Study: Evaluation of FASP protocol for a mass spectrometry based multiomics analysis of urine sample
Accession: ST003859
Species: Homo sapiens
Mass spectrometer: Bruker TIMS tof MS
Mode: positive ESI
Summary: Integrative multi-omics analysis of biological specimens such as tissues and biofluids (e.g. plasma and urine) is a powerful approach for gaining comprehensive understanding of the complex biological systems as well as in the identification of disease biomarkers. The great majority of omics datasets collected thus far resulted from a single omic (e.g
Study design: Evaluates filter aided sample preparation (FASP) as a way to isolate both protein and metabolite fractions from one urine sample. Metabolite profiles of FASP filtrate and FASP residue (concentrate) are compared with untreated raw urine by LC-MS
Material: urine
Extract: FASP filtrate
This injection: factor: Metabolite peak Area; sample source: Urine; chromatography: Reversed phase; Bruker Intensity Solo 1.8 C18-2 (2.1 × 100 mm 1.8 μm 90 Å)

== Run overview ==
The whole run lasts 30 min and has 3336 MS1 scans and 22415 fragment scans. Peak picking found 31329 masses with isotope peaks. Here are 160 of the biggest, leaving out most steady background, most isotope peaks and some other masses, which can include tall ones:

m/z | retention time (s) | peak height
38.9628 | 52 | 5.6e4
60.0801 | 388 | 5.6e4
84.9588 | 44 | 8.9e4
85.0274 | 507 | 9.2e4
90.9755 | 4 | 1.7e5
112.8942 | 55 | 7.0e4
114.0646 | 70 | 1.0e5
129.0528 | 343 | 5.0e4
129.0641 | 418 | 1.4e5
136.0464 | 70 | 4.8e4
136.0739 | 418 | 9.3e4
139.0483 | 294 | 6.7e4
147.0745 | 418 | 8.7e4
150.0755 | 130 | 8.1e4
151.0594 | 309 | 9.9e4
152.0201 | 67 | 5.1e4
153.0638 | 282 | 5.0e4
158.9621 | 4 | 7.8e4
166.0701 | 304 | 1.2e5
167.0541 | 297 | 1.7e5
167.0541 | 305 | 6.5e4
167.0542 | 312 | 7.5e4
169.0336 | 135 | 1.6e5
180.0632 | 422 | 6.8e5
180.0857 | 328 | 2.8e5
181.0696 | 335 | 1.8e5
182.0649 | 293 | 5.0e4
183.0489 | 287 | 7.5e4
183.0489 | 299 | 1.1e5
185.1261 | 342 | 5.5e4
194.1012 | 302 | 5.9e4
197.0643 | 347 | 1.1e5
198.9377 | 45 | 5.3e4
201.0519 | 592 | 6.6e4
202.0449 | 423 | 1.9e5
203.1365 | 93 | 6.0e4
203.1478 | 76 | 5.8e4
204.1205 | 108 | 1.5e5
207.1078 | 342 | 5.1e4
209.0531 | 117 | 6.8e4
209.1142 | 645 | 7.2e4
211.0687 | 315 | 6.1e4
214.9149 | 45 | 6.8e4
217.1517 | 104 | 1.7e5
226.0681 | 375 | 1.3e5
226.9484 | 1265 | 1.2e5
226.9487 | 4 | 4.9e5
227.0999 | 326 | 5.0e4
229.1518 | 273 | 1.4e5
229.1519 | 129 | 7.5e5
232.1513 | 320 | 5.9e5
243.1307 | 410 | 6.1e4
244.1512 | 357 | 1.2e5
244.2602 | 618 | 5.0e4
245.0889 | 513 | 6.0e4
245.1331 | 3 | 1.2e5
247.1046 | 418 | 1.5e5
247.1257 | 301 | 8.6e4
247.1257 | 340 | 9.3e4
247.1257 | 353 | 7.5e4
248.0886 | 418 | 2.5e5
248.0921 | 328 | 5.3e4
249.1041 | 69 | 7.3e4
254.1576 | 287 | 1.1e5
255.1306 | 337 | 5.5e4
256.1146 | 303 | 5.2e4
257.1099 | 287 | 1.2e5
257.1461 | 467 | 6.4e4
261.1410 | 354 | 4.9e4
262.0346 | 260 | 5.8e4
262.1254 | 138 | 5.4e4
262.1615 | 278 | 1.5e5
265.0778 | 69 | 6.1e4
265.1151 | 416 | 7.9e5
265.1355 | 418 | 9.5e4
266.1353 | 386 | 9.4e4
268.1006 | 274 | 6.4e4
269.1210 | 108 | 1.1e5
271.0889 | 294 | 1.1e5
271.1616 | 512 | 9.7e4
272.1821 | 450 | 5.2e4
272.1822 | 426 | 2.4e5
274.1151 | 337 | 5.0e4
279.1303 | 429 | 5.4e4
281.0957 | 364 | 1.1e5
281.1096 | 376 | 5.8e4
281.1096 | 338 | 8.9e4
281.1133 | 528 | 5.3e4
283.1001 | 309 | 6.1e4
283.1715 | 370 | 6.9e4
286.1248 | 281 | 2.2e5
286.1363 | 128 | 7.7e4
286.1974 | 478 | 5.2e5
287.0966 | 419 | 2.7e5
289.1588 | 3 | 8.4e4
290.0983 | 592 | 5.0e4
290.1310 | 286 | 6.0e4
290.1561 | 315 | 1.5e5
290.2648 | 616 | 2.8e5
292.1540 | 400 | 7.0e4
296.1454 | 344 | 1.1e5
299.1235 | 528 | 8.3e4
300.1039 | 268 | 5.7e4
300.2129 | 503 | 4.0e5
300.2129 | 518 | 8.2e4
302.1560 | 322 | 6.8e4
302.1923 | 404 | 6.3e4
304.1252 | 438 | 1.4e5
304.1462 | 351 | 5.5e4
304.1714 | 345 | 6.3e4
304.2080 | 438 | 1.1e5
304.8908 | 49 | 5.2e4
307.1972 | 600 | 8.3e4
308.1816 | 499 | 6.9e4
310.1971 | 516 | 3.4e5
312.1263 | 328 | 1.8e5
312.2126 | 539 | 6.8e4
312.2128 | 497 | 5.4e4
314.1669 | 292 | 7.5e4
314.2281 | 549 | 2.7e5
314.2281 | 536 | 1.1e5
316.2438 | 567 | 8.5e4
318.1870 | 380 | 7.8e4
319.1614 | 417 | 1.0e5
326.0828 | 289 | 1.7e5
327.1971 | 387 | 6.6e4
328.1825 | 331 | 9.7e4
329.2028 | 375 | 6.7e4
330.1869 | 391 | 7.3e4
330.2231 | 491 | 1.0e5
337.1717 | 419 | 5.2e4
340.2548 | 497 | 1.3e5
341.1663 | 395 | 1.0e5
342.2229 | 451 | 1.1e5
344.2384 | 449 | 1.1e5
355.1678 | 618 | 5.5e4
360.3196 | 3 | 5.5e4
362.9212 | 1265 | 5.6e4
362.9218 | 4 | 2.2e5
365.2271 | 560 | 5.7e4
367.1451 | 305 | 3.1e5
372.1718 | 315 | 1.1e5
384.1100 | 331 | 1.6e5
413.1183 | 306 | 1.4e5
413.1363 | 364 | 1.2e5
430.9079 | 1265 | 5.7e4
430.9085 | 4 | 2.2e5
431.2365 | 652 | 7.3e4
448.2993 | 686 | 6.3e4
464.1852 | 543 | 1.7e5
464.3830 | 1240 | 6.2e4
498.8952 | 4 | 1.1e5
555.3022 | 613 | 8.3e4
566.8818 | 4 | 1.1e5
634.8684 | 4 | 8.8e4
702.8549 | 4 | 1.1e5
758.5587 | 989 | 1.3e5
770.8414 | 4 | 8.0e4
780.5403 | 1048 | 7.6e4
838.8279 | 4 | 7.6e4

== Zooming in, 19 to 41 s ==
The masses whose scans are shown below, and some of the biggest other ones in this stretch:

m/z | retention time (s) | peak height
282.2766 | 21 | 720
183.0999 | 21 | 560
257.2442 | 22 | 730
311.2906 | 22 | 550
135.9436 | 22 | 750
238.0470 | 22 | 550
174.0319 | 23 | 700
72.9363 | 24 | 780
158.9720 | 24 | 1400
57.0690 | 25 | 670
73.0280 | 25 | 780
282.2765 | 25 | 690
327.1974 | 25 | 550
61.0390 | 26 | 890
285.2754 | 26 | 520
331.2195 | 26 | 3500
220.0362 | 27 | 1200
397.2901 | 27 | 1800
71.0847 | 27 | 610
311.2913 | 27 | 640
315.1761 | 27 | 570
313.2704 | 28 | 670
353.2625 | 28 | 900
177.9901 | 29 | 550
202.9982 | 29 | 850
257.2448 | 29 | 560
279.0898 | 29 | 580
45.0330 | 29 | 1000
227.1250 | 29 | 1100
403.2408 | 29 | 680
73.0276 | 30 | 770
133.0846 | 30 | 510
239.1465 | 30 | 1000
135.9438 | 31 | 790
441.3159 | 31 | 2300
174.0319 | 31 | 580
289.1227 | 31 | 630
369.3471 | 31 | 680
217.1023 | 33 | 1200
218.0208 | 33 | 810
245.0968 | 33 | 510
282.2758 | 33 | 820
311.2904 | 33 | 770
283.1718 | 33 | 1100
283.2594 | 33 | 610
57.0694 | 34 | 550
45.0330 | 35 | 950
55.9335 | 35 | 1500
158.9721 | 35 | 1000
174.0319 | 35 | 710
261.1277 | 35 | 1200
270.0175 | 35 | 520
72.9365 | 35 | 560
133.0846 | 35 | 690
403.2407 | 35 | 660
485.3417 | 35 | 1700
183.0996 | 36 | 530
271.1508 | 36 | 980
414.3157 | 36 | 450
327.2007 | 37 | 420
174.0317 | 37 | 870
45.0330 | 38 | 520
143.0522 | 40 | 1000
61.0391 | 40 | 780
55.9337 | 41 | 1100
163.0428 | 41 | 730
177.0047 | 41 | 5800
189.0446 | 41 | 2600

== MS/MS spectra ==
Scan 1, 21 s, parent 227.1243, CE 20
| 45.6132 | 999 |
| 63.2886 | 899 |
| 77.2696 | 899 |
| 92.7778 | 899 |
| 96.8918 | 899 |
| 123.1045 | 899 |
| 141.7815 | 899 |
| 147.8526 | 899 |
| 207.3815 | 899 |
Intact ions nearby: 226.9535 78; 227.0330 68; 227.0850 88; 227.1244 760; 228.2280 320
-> Tentative composition C12H19O4+. This scan alone may not settle the call. Some main peaks are unassigned, so the spectrum may be mixed.

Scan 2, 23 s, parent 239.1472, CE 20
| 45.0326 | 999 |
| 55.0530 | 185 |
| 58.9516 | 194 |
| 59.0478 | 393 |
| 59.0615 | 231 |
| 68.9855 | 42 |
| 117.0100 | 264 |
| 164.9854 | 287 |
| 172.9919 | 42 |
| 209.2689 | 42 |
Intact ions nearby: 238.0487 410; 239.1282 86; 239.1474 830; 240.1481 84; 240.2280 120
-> Fragments with one fitting formula: 59.0615 C2H7N2+, 59.0478 C3H7O+, 55.0530 C4H7+, 45.0326 C2H5O+. Formula candidates: C10H23O6+ 0.38.

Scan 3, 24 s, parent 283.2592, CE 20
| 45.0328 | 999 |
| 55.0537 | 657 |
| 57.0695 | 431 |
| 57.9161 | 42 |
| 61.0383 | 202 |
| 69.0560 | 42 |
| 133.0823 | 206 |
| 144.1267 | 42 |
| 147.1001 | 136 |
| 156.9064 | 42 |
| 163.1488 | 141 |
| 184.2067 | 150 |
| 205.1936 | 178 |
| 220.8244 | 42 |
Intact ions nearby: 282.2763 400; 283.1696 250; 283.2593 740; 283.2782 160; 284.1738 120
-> Fragments with one fitting formula: 57.0695 C4H9+, 55.0537 C4H7+, 45.0328 C2H5O+. Formula candidates: C18H35O2+ 0.09.

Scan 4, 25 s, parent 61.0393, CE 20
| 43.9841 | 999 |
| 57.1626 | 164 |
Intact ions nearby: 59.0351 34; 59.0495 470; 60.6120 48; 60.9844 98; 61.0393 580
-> The ion is CH5N2O+. This scan alone may not settle the call. Some main peaks are unassigned, so the spectrum may be mixed.

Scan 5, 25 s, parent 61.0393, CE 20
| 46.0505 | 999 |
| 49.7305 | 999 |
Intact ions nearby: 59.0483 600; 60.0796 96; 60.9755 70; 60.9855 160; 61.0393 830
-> The ion is CH5N2O+. This scan alone may not settle the call.

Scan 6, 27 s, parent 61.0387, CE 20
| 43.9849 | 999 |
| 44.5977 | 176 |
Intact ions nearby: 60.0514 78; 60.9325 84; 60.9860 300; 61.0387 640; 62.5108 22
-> The ion is CH5N2O+. This scan alone may not settle the call. Some main peaks are unassigned, so the spectrum may be mixed.

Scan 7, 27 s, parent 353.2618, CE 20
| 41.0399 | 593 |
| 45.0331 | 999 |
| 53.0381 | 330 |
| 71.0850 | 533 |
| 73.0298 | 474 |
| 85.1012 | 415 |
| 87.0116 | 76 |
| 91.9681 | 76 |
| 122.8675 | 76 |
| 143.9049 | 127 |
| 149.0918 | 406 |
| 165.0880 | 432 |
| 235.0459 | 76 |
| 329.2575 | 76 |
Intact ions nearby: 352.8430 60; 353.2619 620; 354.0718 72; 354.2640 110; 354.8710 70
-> Fragments with one fitting formula: 85.1012 C6H13+, 73.0298 C3H5O2+, 71.0850 C5H11+, 45.0331 C2H5O+, 41.0399 C3H5+. Formula candidates: C16H37N2O6+ 0.15.

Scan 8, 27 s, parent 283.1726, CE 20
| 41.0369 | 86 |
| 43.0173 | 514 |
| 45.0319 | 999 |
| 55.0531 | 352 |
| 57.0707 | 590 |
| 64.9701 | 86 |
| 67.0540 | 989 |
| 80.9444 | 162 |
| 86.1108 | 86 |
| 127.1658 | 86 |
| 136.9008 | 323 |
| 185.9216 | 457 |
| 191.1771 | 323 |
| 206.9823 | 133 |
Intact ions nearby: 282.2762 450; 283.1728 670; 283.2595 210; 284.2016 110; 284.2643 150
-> Likely formula C12H26O7 ([M+H]+, ion C12H27O7+). This scan alone may not settle the call.
Peak formulas, by exact mass: 67.0540 C5H7+; 57.0707 C4H9+; 55.0531 C4H7+; 45.0319 C2H5O+; 43.0173 C2H3O+; 41.0369 C3H5+
Possible structures for C12H26O7 [M+H]+ (probability): Hexaethylene glycol, OCCOCCOCCOCCOCCOCCO (18%); OCCOCC(CCO)(COCCO)COCCO (8%); other (74%)

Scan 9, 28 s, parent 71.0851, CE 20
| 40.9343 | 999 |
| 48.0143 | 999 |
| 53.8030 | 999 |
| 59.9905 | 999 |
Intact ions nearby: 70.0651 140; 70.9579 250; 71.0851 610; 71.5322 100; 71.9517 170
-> Tentative composition C5H11+. Some main peaks are unassigned, so the spectrum may be mixed.

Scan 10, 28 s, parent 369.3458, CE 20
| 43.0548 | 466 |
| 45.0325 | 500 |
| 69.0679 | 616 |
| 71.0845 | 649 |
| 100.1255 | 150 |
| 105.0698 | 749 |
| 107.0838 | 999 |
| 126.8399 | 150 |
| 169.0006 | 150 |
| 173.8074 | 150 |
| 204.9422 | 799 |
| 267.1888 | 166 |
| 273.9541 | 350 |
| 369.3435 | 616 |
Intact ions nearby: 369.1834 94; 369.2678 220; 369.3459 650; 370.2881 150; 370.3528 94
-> Fragments with one fitting formula: 105.0698 C8H9+, 71.0845 C5H11+, 69.0679 C5H9+, 45.0325 C2H5O+, 43.0548 C3H7+.

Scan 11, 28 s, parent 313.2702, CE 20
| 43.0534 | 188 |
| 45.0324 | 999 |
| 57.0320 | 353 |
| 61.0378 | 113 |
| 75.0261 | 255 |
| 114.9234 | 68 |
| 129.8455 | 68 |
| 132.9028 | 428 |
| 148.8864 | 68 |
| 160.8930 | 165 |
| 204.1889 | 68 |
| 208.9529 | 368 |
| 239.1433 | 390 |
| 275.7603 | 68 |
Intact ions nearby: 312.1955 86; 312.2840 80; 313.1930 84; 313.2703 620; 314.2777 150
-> Fragments with one fitting formula: 57.0320 C3H5O+, 45.0324 C2H5O+, 43.0534 C3H7+.

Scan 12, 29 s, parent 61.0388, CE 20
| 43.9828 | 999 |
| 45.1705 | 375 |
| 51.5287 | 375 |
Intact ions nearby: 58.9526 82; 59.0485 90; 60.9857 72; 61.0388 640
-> The ion is CH5N2O+. This scan alone may not settle the call. Some main peaks are unassigned, so the spectrum may be mixed.

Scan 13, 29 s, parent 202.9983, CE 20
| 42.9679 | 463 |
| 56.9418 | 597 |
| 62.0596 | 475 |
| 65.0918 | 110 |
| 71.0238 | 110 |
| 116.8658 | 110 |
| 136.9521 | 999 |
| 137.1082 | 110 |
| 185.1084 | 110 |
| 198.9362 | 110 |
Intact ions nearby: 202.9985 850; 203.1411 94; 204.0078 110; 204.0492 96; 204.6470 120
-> Likely inorganic or metal-containing ion.

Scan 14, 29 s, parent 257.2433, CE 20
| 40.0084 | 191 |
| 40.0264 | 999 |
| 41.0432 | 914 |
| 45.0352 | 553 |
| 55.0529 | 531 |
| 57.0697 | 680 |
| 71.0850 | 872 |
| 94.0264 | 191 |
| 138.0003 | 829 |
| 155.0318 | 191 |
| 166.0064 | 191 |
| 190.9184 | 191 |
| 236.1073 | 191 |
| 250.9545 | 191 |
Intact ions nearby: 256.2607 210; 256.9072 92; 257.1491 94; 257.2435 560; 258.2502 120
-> Tentative composition C16H33O2+. This scan alone may not settle the call. Some main peaks are unassigned, so the spectrum may be mixed.

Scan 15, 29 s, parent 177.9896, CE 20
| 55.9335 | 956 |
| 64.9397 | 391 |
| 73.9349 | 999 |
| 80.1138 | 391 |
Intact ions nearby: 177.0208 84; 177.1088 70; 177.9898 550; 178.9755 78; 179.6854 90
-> Likely inorganic or metal-containing ion.

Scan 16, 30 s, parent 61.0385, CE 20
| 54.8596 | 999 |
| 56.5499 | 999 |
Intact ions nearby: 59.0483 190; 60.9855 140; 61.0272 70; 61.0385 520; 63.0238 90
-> The ion is CH5N2O+. This scan alone may not settle the call. Some main peaks are unassigned, so the spectrum may be mixed.

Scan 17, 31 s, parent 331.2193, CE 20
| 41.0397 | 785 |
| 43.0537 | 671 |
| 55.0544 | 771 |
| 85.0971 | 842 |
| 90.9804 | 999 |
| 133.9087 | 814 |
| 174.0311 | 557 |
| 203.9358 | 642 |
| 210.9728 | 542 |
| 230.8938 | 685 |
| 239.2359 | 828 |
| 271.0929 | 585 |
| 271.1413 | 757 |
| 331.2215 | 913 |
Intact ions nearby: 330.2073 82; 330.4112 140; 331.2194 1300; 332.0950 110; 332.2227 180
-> Fragments with one fitting formula: 55.0544 C4H7+, 43.0537 C3H7+, 41.0397 C3H5+.

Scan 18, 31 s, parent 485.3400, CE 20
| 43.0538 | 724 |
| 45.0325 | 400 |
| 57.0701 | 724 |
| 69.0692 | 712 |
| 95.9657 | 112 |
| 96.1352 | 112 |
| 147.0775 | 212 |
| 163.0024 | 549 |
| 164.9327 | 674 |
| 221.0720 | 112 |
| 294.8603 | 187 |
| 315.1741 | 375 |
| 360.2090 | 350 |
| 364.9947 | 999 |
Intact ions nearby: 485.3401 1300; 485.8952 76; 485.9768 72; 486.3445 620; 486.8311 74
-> Fragments with one fitting formula: 69.0692 C5H9+, 57.0701 C4H9+, 45.0325 C2H5O+, 43.0538 C3H7+.

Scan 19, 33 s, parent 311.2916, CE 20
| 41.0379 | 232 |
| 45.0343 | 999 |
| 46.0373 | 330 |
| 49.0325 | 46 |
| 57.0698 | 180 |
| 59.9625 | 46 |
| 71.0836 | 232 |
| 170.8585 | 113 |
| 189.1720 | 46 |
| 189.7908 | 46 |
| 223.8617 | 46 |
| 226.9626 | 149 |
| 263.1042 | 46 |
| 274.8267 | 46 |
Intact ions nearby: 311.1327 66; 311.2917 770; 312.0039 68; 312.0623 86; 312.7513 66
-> Tentative composition C20H39O2+. This scan alone may not settle the call.
Peak formulas, by exact mass: 71.0836 C5H11+; 57.0698 C4H9+; 45.0343 C2H5O+; 41.0379 C3H5+
Possible structures for C20H38O2 [M+H]+ (probability): oleyl acetate, CCCCCCCCC=CCCCCCCCCOC(C)=O (13%); other (87%)

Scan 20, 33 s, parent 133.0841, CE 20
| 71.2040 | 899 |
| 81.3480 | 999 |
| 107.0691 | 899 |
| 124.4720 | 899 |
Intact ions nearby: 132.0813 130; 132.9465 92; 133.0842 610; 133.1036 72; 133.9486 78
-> The ion is C6H13O3+. This scan alone may not settle the call. Some main peaks are unassigned, so the spectrum may be mixed.

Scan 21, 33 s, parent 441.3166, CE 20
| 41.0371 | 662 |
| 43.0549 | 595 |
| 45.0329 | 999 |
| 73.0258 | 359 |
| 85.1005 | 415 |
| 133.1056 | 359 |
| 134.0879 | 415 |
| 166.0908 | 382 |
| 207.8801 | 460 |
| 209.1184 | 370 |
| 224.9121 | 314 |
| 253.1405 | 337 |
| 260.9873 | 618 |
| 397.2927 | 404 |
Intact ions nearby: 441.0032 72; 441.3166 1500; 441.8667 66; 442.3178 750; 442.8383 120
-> Fragments with one fitting formula: 85.1005 C6H13+, 45.0329 C2H5O+, 43.0549 C3H7+, 41.0371 C3H5+.

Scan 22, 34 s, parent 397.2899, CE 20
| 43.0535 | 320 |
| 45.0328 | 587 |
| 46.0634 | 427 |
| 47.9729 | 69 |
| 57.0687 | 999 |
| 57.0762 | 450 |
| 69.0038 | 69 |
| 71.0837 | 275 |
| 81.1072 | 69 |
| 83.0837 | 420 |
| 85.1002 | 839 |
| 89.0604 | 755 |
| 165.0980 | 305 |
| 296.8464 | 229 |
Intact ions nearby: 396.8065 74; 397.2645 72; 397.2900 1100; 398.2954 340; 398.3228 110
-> Fragments with one fitting formula: 89.0604 C4H9O2+, 85.1002 C6H13+, 83.0837 C6H11+, 71.0837 C5H11+, 57.0687 C4H9+, 46.0634 C2H8N+, 45.0328 C2H5O+, 43.0535 C3H7+.

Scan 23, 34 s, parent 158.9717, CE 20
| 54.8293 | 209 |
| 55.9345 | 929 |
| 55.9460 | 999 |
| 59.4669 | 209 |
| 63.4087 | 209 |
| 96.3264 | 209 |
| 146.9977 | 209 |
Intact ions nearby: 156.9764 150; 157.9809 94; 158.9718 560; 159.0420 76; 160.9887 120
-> Likely inorganic or metal-containing ion. This scan alone may not settle the call.

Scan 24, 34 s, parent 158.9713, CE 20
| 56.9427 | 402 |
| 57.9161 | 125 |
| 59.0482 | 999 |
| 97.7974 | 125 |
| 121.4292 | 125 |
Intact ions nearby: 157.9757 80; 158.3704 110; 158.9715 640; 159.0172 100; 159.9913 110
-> Likely inorganic or metal-containing ion. This scan alone may not settle the call.

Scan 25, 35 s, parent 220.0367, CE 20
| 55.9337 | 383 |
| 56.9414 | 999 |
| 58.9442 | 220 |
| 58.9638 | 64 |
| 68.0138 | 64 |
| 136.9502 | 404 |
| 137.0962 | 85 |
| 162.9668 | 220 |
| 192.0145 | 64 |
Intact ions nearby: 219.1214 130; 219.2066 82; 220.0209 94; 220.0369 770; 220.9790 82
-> Likely inorganic or metal-containing ion.

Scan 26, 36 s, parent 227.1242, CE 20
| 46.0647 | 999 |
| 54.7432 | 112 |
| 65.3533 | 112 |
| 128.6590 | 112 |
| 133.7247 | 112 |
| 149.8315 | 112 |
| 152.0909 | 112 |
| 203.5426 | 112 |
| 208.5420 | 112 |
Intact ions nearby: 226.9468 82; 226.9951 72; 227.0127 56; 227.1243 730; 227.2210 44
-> Tentative composition C12H19O4+. This scan alone may not settle the call. Some main peaks are unassigned, so the spectrum may be mixed.

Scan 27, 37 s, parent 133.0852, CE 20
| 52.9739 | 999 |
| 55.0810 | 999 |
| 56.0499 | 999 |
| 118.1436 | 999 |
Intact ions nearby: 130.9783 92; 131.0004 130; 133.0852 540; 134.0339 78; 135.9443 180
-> The ion is C6H13O3+. Some main peaks are unassigned, so the spectrum may be mixed.

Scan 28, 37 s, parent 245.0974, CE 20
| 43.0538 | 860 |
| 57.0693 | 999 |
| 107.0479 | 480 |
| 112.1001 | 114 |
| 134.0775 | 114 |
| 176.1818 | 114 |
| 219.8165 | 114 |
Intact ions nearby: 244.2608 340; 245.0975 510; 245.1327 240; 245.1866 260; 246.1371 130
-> Fragments with one fitting formula: 57.0693 C4H9+, 43.0538 C3H7+. The spectrum may be mixed.

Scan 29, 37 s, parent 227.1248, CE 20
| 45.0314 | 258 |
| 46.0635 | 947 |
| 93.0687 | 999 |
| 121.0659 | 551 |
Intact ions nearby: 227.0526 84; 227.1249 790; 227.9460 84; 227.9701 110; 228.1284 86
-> Tentative composition C12H19O4+. This scan alone may not settle the call.
Peak formulas, by exact mass: 121.0659 C8H9O+; 93.0687 C7H9+; 45.0314 C2H5O+

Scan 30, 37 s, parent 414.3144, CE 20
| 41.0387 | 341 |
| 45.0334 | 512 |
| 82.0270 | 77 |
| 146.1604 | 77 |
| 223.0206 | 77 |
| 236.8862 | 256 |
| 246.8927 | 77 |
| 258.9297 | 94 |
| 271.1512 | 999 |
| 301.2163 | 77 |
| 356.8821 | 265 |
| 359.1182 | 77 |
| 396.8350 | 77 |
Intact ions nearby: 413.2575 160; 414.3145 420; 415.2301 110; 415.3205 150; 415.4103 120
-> Fragments with one fitting formula: 45.0334 C2H5O+, 41.0387 C3H5+. Formula candidates: C23H44NO5+ 0.19.

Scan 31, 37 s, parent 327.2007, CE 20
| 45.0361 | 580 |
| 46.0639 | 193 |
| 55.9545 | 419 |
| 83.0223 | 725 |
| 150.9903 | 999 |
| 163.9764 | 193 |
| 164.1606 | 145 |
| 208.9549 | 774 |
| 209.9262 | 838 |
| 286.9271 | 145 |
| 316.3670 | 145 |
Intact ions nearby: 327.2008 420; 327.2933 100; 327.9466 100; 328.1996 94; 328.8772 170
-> Fragments with one fitting formula: 83.0223 C3H3N2O+, 46.0639 C2H8N+. The spectrum may be mixed.

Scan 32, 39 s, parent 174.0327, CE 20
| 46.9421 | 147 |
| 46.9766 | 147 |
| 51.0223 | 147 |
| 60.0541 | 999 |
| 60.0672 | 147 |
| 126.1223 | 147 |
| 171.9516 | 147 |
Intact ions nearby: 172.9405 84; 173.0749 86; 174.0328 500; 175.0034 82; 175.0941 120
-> Formula candidates: C5H8N3O2S+ 0.15.

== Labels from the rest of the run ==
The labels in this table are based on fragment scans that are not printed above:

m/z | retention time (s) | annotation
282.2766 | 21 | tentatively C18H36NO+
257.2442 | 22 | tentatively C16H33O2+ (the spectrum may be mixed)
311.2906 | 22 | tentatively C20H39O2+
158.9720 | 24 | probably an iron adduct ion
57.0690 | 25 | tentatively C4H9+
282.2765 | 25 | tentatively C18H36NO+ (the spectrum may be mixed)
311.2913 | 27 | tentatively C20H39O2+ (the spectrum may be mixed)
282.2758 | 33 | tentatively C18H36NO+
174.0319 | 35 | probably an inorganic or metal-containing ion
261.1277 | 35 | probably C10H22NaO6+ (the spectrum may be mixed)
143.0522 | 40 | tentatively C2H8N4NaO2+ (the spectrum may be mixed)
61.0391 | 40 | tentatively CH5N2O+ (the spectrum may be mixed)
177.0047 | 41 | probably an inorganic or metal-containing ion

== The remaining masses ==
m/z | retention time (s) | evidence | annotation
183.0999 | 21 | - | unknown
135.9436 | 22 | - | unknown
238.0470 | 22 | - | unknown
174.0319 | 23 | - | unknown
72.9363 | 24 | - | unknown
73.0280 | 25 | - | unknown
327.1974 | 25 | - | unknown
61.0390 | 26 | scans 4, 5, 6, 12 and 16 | probably CH5N2O+ (the spectrum may be mixed)
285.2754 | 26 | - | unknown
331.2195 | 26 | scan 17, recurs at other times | unknown (perhaps background, or a peak's tail)
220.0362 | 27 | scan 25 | probably an inorganic or metal-containing ion
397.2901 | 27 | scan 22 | unknown
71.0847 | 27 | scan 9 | tentatively C5H11+ (the spectrum may be mixed)
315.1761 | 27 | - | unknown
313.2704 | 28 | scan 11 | unknown
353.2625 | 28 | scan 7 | unknown
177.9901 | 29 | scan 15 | probably an inorganic or metal-containing ion
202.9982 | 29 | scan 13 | probably an inorganic or metal-containing ion
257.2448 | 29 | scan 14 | tentatively C16H33O2+ (the spectrum may be mixed)
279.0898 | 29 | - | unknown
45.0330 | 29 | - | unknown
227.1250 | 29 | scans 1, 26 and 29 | tentatively C12H19O4+ (the spectrum may be mixed)
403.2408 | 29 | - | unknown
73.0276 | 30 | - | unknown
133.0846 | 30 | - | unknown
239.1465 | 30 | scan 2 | unknown
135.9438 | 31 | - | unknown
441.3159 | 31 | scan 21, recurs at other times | unknown (perhaps background, or a peak's tail)
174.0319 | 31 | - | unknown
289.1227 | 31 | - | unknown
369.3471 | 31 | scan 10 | unknown
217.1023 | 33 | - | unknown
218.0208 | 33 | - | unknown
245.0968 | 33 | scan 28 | unknown
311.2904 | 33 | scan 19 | tentatively C20H39O2+
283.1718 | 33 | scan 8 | probably C12H26O7 [M+H]+
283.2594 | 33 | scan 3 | unknown
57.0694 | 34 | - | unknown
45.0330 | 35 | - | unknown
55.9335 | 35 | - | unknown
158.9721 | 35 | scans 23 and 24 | probably an inorganic or metal-containing ion
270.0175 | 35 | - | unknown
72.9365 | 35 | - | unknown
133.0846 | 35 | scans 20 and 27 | probably C6H13O3+ (the spectrum may be mixed)
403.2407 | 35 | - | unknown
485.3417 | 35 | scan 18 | unknown
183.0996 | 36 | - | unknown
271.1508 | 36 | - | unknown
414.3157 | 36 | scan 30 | unknown
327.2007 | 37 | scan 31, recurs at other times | unknown (perhaps background, or a peak's tail)
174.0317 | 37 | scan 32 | unknown
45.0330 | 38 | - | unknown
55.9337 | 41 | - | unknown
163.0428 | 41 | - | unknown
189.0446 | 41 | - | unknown